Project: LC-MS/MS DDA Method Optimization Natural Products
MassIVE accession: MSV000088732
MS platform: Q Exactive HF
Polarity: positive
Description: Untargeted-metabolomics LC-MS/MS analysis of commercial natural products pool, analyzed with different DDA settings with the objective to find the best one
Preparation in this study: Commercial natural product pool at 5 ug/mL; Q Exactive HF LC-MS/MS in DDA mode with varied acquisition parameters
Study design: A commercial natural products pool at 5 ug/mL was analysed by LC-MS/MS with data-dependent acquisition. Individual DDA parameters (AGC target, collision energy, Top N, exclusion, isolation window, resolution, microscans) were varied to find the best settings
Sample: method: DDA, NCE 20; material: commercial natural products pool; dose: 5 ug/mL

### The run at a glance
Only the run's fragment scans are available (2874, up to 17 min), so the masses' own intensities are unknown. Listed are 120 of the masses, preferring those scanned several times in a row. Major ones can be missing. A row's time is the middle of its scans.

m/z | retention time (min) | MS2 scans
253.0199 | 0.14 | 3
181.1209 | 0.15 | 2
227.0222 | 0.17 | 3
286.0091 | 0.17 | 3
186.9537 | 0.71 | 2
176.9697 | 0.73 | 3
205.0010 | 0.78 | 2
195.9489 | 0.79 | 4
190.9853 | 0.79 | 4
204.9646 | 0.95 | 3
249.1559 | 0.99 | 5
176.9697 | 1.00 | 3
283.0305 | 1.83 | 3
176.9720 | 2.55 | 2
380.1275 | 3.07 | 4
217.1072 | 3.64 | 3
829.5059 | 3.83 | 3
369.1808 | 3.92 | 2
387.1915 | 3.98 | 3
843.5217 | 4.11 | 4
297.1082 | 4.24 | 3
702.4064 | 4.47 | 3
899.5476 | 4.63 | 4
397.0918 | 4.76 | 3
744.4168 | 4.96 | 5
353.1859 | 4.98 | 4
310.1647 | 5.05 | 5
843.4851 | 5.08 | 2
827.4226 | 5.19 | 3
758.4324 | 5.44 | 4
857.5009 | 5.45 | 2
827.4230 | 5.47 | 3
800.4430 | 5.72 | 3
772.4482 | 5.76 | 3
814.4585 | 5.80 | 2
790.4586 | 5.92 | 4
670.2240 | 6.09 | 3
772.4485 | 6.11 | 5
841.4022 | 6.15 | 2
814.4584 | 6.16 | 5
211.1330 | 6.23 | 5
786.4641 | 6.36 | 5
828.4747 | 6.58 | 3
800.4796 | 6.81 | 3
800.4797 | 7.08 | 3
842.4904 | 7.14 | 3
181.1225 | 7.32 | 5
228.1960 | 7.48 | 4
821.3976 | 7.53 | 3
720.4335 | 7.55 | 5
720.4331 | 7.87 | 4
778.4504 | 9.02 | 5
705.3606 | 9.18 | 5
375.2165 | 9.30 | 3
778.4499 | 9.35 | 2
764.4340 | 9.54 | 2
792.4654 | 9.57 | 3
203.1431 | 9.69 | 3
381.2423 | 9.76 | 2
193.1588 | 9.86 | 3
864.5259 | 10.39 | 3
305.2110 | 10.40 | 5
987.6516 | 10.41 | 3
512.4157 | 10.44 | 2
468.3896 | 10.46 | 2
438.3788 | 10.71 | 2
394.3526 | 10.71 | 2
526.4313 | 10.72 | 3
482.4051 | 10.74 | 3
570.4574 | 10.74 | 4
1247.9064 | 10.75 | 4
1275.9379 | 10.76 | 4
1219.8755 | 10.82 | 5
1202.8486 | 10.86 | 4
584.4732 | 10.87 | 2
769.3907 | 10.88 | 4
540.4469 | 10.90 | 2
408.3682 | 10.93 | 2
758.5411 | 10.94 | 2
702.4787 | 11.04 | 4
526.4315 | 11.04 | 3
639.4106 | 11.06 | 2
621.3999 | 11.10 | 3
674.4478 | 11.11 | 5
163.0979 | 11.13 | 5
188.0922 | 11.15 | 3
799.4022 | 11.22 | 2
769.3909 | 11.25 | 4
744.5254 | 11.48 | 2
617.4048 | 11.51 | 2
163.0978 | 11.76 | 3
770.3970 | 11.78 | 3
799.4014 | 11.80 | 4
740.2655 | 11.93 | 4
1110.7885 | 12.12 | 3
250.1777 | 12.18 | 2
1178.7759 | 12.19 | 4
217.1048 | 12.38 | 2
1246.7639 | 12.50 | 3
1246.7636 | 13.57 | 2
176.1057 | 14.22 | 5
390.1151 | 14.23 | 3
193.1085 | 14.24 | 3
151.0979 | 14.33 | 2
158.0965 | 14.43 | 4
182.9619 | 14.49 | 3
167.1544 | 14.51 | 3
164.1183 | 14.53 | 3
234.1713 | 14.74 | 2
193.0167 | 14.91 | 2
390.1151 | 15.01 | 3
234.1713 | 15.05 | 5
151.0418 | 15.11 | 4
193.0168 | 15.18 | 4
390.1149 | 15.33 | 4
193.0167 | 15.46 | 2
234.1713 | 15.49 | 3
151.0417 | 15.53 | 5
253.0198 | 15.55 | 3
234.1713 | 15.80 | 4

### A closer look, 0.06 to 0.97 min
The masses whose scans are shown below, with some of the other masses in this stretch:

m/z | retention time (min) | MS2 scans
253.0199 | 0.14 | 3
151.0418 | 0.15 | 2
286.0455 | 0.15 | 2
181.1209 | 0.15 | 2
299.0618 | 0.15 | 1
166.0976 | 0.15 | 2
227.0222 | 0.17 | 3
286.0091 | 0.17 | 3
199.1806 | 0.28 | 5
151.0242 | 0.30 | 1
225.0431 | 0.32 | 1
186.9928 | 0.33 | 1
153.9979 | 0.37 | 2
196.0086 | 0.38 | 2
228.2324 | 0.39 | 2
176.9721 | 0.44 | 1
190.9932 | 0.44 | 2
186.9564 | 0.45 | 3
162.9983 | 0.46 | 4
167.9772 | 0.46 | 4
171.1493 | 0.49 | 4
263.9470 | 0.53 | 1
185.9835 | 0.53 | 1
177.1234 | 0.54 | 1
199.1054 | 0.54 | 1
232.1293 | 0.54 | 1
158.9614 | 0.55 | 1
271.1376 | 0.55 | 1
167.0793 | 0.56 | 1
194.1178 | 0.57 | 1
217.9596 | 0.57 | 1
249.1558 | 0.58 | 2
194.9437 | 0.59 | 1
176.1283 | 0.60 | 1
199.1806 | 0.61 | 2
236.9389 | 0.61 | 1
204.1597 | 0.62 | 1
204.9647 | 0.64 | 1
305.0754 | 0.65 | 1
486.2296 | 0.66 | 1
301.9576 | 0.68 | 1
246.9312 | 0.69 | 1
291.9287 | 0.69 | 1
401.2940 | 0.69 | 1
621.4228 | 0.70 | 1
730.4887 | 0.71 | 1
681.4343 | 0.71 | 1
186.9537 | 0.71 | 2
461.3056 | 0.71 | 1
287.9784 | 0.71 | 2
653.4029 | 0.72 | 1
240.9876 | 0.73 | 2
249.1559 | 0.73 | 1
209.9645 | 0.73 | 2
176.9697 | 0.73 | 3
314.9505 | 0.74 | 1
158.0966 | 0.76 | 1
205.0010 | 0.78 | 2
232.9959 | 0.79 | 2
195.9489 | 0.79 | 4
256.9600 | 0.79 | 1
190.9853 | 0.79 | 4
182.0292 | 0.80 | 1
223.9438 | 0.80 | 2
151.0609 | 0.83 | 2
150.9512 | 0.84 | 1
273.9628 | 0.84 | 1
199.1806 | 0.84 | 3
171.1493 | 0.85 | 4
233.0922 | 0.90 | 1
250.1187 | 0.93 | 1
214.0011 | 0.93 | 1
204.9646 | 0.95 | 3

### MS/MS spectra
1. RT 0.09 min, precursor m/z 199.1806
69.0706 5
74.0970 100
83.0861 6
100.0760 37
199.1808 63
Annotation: Ion C11H23N2O+, likely [M+H]+ of C11H22N2O; structure open.
Chance of each structure for C11H22N2O [M+H]+: 20% 3-cyclohexyl-1,1-diethylurea, CCN(CC)C(=O)NC1CCCCC1 | 80% not listed
Fragment ions: m/z 69.0706 C5H9+ | m/z 74.0970 C4H12N+ | m/z 83.0861 C6H11+ | m/z 100.0760 C5H10NO+ (loss of C6H13N) | m/z 199.1808 C11H23N2O+ (precursor)

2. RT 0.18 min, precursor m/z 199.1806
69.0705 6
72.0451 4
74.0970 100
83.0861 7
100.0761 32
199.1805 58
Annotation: Ion C11H23N2O+, likely [M+H]+ of C11H22N2O; structure open.
Chance of each structure for C11H22N2O [M+H]+: 20% 3-cyclohexyl-1,1-diethylurea, CCN(CC)C(=O)NC1CCCCC1 | 80% not listed
Fragment ions: m/z 69.0705 C5H9+ | m/z 74.0970 C4H12N+ | m/z 83.0861 C6H11+ | m/z 100.0761 C5H10NO+ (loss of C6H13N) | m/z 199.1805 C11H23N2O+ (precursor)

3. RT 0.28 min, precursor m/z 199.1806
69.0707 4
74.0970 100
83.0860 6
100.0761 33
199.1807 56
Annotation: Ion C11H23N2O+, likely [M+H]+ of C11H22N2O; structure open.
Chance of each structure for C11H22N2O [M+H]+: 20% 3-cyclohexyl-1,1-diethylurea, CCN(CC)C(=O)NC1CCCCC1 | 80% not listed
Fragment ions: m/z 74.0970 C4H12N+ | m/z 83.0860 C6H11+ | m/z 100.0761 C5H10NO+ (loss of C6H13N) | m/z 199.1807 C11H23N2O+ (precursor)

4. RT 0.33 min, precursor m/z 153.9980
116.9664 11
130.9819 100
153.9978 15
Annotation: Reads as inorganic or metal-containing ion.

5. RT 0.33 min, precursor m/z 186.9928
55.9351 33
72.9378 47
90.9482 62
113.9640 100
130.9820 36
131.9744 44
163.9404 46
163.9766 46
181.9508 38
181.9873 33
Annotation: Reads as inorganic or metal-containing ion.

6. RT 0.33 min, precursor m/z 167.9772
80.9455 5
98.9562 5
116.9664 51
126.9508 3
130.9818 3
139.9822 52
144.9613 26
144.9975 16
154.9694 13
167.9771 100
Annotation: Reads as inorganic or metal-containing ion.

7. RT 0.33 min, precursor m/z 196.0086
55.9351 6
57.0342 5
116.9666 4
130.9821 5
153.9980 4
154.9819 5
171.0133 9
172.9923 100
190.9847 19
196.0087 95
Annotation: Reads as inorganic or metal-containing ion.

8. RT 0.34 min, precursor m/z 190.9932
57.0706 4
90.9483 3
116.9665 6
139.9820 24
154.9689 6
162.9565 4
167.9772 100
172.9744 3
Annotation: Reads as inorganic or metal-containing ion.

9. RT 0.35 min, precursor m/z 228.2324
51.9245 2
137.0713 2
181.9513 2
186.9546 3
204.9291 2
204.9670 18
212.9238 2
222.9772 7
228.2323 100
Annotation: Tentative composition C14H30NO+. A better scan would help confirm this.

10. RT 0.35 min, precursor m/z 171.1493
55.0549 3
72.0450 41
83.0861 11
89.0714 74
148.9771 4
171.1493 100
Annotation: Ion C9H19N2O+, likely [M+H]+ of C9H18N2O; structure open.
Chance of each structure for C9H18N2O [M+H]+: 14% 3-Cyclohexyl-1,1-dimethylurea, CN(C)C(=O)NC1CCCCC1 | 86% not listed
Fragment ions: m/z 72.0450 C3H6NO+ (loss of C6H13N) | m/z 83.0861 C6H11+ (loss of C3H8N2O) | m/z 89.0714 C3H9N2O+ (loss of C6H10) | m/z 171.1493 C9H19N2O+ (precursor)

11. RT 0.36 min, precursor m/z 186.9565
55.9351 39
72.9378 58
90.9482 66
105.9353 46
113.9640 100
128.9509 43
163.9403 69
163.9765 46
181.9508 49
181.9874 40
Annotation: Reads as inorganic or metal-containing ion.

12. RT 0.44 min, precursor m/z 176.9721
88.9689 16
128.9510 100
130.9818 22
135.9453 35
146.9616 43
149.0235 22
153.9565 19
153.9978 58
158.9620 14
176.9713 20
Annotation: Reads as inorganic or metal-containing ion.

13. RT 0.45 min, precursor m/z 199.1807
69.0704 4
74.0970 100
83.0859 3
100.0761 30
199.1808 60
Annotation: Ion C11H23N2O+, likely [M+H]+ of C11H22N2O; structure open. Class: Organic carbonic acids and derivatives.
Chance of each structure for C11H22N2O [M+H]+: 20% 3-cyclohexyl-1,1-diethylurea, CCN(CC)C(=O)NC1CCCCC1 | 80% not listed
Fragment ions: m/z 69.0704 C5H9+ | m/z 74.0970 C4H12N+ | m/z 100.0761 C5H10NO+ (loss of C6H13N) | m/z 199.1808 C11H23N2O+ (precursor)

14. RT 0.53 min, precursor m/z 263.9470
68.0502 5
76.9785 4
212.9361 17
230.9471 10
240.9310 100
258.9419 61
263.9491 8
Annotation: Reads as inorganic or metal-containing ion.

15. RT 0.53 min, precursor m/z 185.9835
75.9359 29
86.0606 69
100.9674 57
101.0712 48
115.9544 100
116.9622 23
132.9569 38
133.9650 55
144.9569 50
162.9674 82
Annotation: Reads as inorganic or metal-containing ion.

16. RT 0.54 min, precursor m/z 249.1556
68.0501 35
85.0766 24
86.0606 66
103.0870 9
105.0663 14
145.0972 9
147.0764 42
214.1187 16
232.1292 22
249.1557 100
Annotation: Putatively Negamycin (C9H20N4O4, [M+H]+): CN(CC(=O)O)NC(=O)CC(N)CC(O)CN.
Fragment ions: m/z 68.0501 C4H6N+ | m/z 85.0766 C4H9N2+ | m/z 86.0606 C4H8NO+ | m/z 103.0870 C4H11N2O+ | m/z 105.0663 C3H9N2O2+ | m/z 145.0972 C6H13N2O2+ | m/z 147.0764 C5H11N2O3+ | m/z 214.1187 C9H16N3O3+ (loss of H2O + NH3) | m/z 232.1292 C9H18N3O4+ (loss of NH3) | m/z 249.1557 C9H21N4O4+ (precursor)

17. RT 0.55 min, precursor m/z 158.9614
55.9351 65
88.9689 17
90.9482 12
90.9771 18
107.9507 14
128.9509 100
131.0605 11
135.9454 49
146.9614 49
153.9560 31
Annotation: Reads as salt cluster ion.

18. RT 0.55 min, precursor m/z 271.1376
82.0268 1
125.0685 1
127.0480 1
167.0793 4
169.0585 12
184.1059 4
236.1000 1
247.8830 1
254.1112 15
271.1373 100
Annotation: Appears at about the same time as scan 16, and together they fit one molecule, C9H20N4O4, as [M+H]+ there and [M+Na]+ here. Likely Negamycin, CN(CC(=O)O)NC(=O)CC(N)CC(O)CN (C9H20N4O4, [M+Na]+).
Chance of each structure for C9H20N4O4 [M+Na]+: 75% Negamycin, CN(CC(=O)O)NC(=O)CC(N)CC(O)CN | 25% not listed
Fragment ions: m/z 82.0268 C2H5NNaO+ | m/z 125.0685 C4H10N2NaO+ | m/z 127.0480 C3H8N2NaO2+ | m/z 167.0793 C6H12N2NaO2+ | m/z 169.0585 C5H10N2NaO3+ | m/z 184.1059 C6H15N3NaO2+ (loss of C3H5NO2) | m/z 254.1112 C9H17N3NaO4+ (loss of NH3) | m/z 271.1373 C9H20N4NaO4+ (precursor)

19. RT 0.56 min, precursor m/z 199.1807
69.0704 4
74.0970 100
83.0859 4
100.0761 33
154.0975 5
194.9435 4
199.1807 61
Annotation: Ion C11H23N2O+, likely [M+H]+ of C11H22N2O; structure open. Class: Organic carbonic acids and derivatives.
Chance of each structure for C11H22N2O [M+H]+: 20% 3-cyclohexyl-1,1-diethylurea, CCN(CC)C(=O)NC1CCCCC1 | 80% not listed
Fragment ions: m/z 74.0970 C4H12N+ | m/z 100.0761 C5H10NO+ (loss of C6H13N) | m/z 199.1807 C11H23N2O+ (precursor)

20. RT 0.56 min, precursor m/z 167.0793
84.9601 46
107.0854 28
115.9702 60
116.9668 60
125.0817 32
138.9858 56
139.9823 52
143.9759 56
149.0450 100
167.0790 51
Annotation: Formula: undetermined. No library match.

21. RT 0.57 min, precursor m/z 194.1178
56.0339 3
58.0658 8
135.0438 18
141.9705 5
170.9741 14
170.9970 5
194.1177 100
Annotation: Composition C11H16NO2+; not identified further. A better scan would help confirm this.

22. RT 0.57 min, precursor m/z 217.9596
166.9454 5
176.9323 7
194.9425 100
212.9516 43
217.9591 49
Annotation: Reads as inorganic or metal-containing ion.

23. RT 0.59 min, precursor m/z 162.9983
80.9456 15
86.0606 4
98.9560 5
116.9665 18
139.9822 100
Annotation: Reads as inorganic or metal-containing ion.

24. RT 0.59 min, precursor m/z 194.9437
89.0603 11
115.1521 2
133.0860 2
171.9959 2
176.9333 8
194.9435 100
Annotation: Mass differences fit H2O to 176.9333. Formula: undetermined. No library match.

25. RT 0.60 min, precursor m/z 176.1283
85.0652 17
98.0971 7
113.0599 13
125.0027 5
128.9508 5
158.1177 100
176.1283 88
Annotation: Ion C8H18NO3+, likely [M+H]+ of C8H17NO3; structure open.
Fragment ions: m/z 85.0652 C5H9O+ (loss of C3H9NO2) | m/z 98.0971 C6H12N+ (loss of C2H6O3) | m/z 113.0599 C6H9O2+ | m/z 158.1177 C8H16NO2+ (loss of H2O) | m/z 176.1283 C8H18NO3+ (precursor)

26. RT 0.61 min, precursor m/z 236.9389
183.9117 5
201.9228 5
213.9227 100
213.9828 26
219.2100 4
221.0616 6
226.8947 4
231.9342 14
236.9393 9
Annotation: Reads as inorganic or metal-containing ion.

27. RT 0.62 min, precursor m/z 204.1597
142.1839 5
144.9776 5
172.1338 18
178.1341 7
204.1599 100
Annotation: Composition C10H22NO3+; not identified further. A better scan would help confirm this.
Fragment ions: m/z 172.1338 C9H18NO2+ (loss of CH4O) | m/z 204.1599 C10H22NO3+ (precursor)

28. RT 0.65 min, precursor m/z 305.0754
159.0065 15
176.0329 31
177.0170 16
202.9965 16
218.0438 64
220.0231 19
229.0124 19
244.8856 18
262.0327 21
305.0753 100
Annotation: Mass differences fit C5H7NO3 to 176.0329. Ranked ion formulas (unconfirmed): C8H22N2O4PS2+ 0.20. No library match.

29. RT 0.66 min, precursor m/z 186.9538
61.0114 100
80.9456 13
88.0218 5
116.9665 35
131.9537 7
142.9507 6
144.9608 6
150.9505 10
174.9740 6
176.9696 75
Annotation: Reads as inorganic or metal-containing ion.

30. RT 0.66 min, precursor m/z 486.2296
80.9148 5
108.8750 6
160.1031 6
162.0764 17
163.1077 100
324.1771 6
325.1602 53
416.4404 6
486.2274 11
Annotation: Ion C18H36N3O12+, likely [M+H]+ of C18H35N3O12; structure open.
Chance of each structure for C18H35N3O12 [M+H]+: 13% NCC1OC(OC2C(N)CC(N)C(OC3OC(CO)C(O)C(O)C3O)C2O)C(O)C(O)C1O | 13% kanamycin X, NC1CC(N)C(OC2OC(CO)C(O)C(O)C2O)C(O)C1OC1OC(CO)C(O)C(N)C1O | 4% 3''-deamino-3''-hydroxykanamycin C, NC1CC(N)C(OC2OC(CO)C(O)C(O)C2O)C(O)C1OC1OC(CO)C(O)C(O)C1N | 70% not listed
Fragment ions: m/z 162.0764 C6H12NO4+ | m/z 163.1077 C6H15N2O3+ | m/z 324.1771 C12H26N3O7+ | m/z 325.1602 C12H25N2O8+ | m/z 486.2274 C18H36N3O12+ (precursor)

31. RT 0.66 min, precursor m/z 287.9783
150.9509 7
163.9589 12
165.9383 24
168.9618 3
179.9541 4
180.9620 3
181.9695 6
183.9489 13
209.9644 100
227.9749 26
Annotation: Reads as inorganic or metal-containing ion.

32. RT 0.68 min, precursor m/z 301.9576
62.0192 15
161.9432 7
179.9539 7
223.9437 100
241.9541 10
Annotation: Reads as inorganic or metal-containing ion.

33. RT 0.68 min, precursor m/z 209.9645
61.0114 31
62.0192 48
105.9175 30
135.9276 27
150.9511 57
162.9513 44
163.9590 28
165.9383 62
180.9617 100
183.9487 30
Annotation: Reads as inorganic or metal-containing ion.

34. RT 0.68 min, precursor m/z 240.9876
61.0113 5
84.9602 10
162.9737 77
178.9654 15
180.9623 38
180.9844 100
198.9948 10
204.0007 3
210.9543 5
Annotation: Reads as inorganic or metal-containing ion.

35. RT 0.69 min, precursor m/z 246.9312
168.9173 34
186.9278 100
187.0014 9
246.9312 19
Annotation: Reads as inorganic or metal-containing ion.

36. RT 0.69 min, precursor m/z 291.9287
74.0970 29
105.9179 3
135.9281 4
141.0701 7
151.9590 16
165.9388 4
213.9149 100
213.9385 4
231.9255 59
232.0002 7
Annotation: Reads as inorganic or metal-containing ion.

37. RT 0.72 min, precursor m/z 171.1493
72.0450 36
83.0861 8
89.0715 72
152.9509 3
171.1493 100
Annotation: Ion C9H19N2O+, likely [M+H]+ of C9H18N2O; structure open.
Chance of each structure for C9H18N2O [M+H]+: 14% 3-Cyclohexyl-1,1-dimethylurea, CN(C)C(=O)NC1CCCCC1 | 86% not listed
Fragment ions: m/z 72.0450 C3H6NO+ (loss of C6H13N) | m/z 83.0861 C6H11+ (loss of C3H8N2O) | m/z 89.0715 C3H9N2O+ (loss of C6H10) | m/z 171.1493 C9H19N2O+ (precursor)

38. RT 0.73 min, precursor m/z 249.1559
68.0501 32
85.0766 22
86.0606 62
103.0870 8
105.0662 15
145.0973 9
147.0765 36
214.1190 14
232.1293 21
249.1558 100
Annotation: C9H20N4O4, seen as [M+H]+. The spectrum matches Negamycin, CN(CC(=O)O)NC(=O)CC(N)CC(O)CN (MSI level 2).
Fragment ions: m/z 68.0501 C4H6N+ | m/z 85.0766 C4H9N2+ | m/z 86.0606 C4H8NO+ | m/z 103.0870 C4H11N2O+ | m/z 105.0662 C3H9N2O2+ | m/z 145.0973 C6H13N2O2+ | m/z 147.0765 C5H11N2O3+ | m/z 214.1190 C9H16N3O3+ (loss of H2O + NH3) | m/z 232.1293 C9H18N3O4+ (loss of NH3) | m/z 249.1558 C9H21N4O4+ (precursor)

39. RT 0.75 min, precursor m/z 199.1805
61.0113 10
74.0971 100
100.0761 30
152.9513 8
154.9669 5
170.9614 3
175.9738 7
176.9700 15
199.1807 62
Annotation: Ion C11H23N2O+, likely [M+H]+ of C11H22N2O; structure open. Class: Organic carbonic acids and derivatives.
Chance of each structure for C11H22N2O [M+H]+: 20% 3-cyclohexyl-1,1-diethylurea, CCN(CC)C(=O)NC1CCCCC1 | 80% not listed
Fragment ions: m/z 74.0971 C4H12N+ | m/z 100.0761 C5H10NO+ (loss of C6H13N) | m/z 199.1807 C11H23N2O+ (precursor)

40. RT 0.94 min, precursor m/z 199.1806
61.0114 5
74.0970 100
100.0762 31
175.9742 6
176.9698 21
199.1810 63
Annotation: Ion C11H23N2O+, likely [M+H]+ of C11H22N2O; structure open.
Chance of each structure for C11H22N2O [M+H]+: 20% 3-cyclohexyl-1,1-diethylurea, CCN(CC)C(=O)NC1CCCCC1 | 80% not listed
Fragment ions: m/z 74.0970 C4H12N+ | m/z 100.0762 C5H10NO+ (loss of C6H13N) | m/z 199.1810 C11H23N2O+ (precursor)

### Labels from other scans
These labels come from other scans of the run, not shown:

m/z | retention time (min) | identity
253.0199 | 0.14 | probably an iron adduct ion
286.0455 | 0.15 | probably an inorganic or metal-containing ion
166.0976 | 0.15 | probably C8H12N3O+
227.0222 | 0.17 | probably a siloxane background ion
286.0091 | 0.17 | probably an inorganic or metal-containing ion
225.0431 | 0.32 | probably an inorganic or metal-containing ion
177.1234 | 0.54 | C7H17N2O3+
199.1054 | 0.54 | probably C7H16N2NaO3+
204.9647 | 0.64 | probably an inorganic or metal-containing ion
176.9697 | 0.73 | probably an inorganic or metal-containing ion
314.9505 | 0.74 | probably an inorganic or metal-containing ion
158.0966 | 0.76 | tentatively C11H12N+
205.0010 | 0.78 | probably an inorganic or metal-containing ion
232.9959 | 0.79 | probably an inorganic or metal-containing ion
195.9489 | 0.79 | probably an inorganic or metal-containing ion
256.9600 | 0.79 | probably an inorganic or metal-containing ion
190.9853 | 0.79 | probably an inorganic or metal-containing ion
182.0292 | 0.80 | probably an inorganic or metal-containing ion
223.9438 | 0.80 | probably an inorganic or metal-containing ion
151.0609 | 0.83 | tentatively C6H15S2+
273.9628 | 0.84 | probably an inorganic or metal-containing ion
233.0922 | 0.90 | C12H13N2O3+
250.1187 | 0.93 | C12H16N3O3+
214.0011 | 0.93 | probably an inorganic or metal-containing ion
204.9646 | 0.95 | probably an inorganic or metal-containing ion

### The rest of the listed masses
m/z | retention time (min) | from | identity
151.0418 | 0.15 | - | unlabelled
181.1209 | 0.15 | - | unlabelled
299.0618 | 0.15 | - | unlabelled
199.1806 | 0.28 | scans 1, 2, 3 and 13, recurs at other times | probably C11H22N2O [M+H]+ (perhaps background, or a peak's tail)
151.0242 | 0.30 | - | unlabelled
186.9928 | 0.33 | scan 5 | probably an inorganic or metal-containing ion
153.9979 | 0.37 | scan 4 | probably an inorganic or metal-containing ion
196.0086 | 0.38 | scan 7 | probably an inorganic or metal-containing ion
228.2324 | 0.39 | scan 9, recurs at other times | tentatively C14H30NO+ (perhaps background, or a peak's tail)
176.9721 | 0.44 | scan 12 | probably an inorganic or metal-containing ion
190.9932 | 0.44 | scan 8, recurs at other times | probably an inorganic or metal-containing ion (perhaps background, or a peak's tail)
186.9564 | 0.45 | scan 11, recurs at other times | probably an inorganic or metal-containing ion (perhaps background, or a peak's tail)
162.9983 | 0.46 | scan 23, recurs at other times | probably an inorganic or metal-containing ion (perhaps background, or a peak's tail)
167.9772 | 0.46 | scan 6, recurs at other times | probably an inorganic or metal-containing ion (perhaps background, or a peak's tail)
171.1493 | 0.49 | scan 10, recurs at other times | probably C9H18N2O [M+H]+ (perhaps background, or a peak's tail)
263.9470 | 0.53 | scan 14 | probably an inorganic or metal-containing ion
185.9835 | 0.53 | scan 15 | probably an inorganic or metal-containing ion
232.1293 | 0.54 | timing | probably [M+H-NH3]+ of the molecule that gives 249.1558 (putatively Negamycin)
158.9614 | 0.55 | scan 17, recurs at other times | probably a salt cluster ion (perhaps background, or a peak's tail)
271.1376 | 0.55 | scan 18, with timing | probably [M+Na]+ of the molecule that gives 249.1558 (putatively Negamycin)
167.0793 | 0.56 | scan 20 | unlabelled
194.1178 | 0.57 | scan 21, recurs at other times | probably C11H16NO2+ (perhaps background, or a peak's tail)
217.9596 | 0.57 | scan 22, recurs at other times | probably an inorganic or metal-containing ion (perhaps background, or a peak's tail)
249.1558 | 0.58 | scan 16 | putatively Negamycin, C9H20N4O4 [M+H]+
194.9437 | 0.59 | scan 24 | unlabelled
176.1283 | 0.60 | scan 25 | probably C8H17NO3 [M+H]+
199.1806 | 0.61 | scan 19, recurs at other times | probably C11H22N2O [M+H]+ (perhaps background, or a peak's tail)
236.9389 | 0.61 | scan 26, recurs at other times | probably an inorganic or metal-containing ion (perhaps background, or a peak's tail)
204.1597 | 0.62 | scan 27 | probably C10H22NO3+
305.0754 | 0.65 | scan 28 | unlabelled
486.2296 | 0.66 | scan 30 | probably C18H35N3O12 [M+H]+
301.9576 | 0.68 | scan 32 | probably an inorganic or metal-containing ion
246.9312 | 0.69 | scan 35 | probably an inorganic or metal-containing ion
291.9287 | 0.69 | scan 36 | probably an inorganic or metal-containing ion
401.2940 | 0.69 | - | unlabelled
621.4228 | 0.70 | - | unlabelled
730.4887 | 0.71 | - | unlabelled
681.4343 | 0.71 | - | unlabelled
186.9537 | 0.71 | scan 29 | probably an inorganic or metal-containing ion
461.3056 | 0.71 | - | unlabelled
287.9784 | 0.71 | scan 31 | probably an inorganic or metal-containing ion
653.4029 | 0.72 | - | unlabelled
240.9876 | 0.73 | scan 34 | probably an inorganic or metal-containing ion
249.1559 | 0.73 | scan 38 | putatively Negamycin, C9H20N4O4 [M+H]+
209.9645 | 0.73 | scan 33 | probably an inorganic or metal-containing ion
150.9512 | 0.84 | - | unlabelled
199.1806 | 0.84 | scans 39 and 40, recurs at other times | probably C11H22N2O [M+H]+ (perhaps background, or a peak's tail)
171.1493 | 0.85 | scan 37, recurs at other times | probably C9H18N2O [M+H]+ (perhaps background, or a peak's tail)

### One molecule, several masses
- At 0.58 min, 3 masses probably come from one molecule, putatively Negamycin (C9H20N4O4): 249.1558 [M+H]+, 271.1376 [M+Na]+ and 232.1293 [M+H-NH3]+.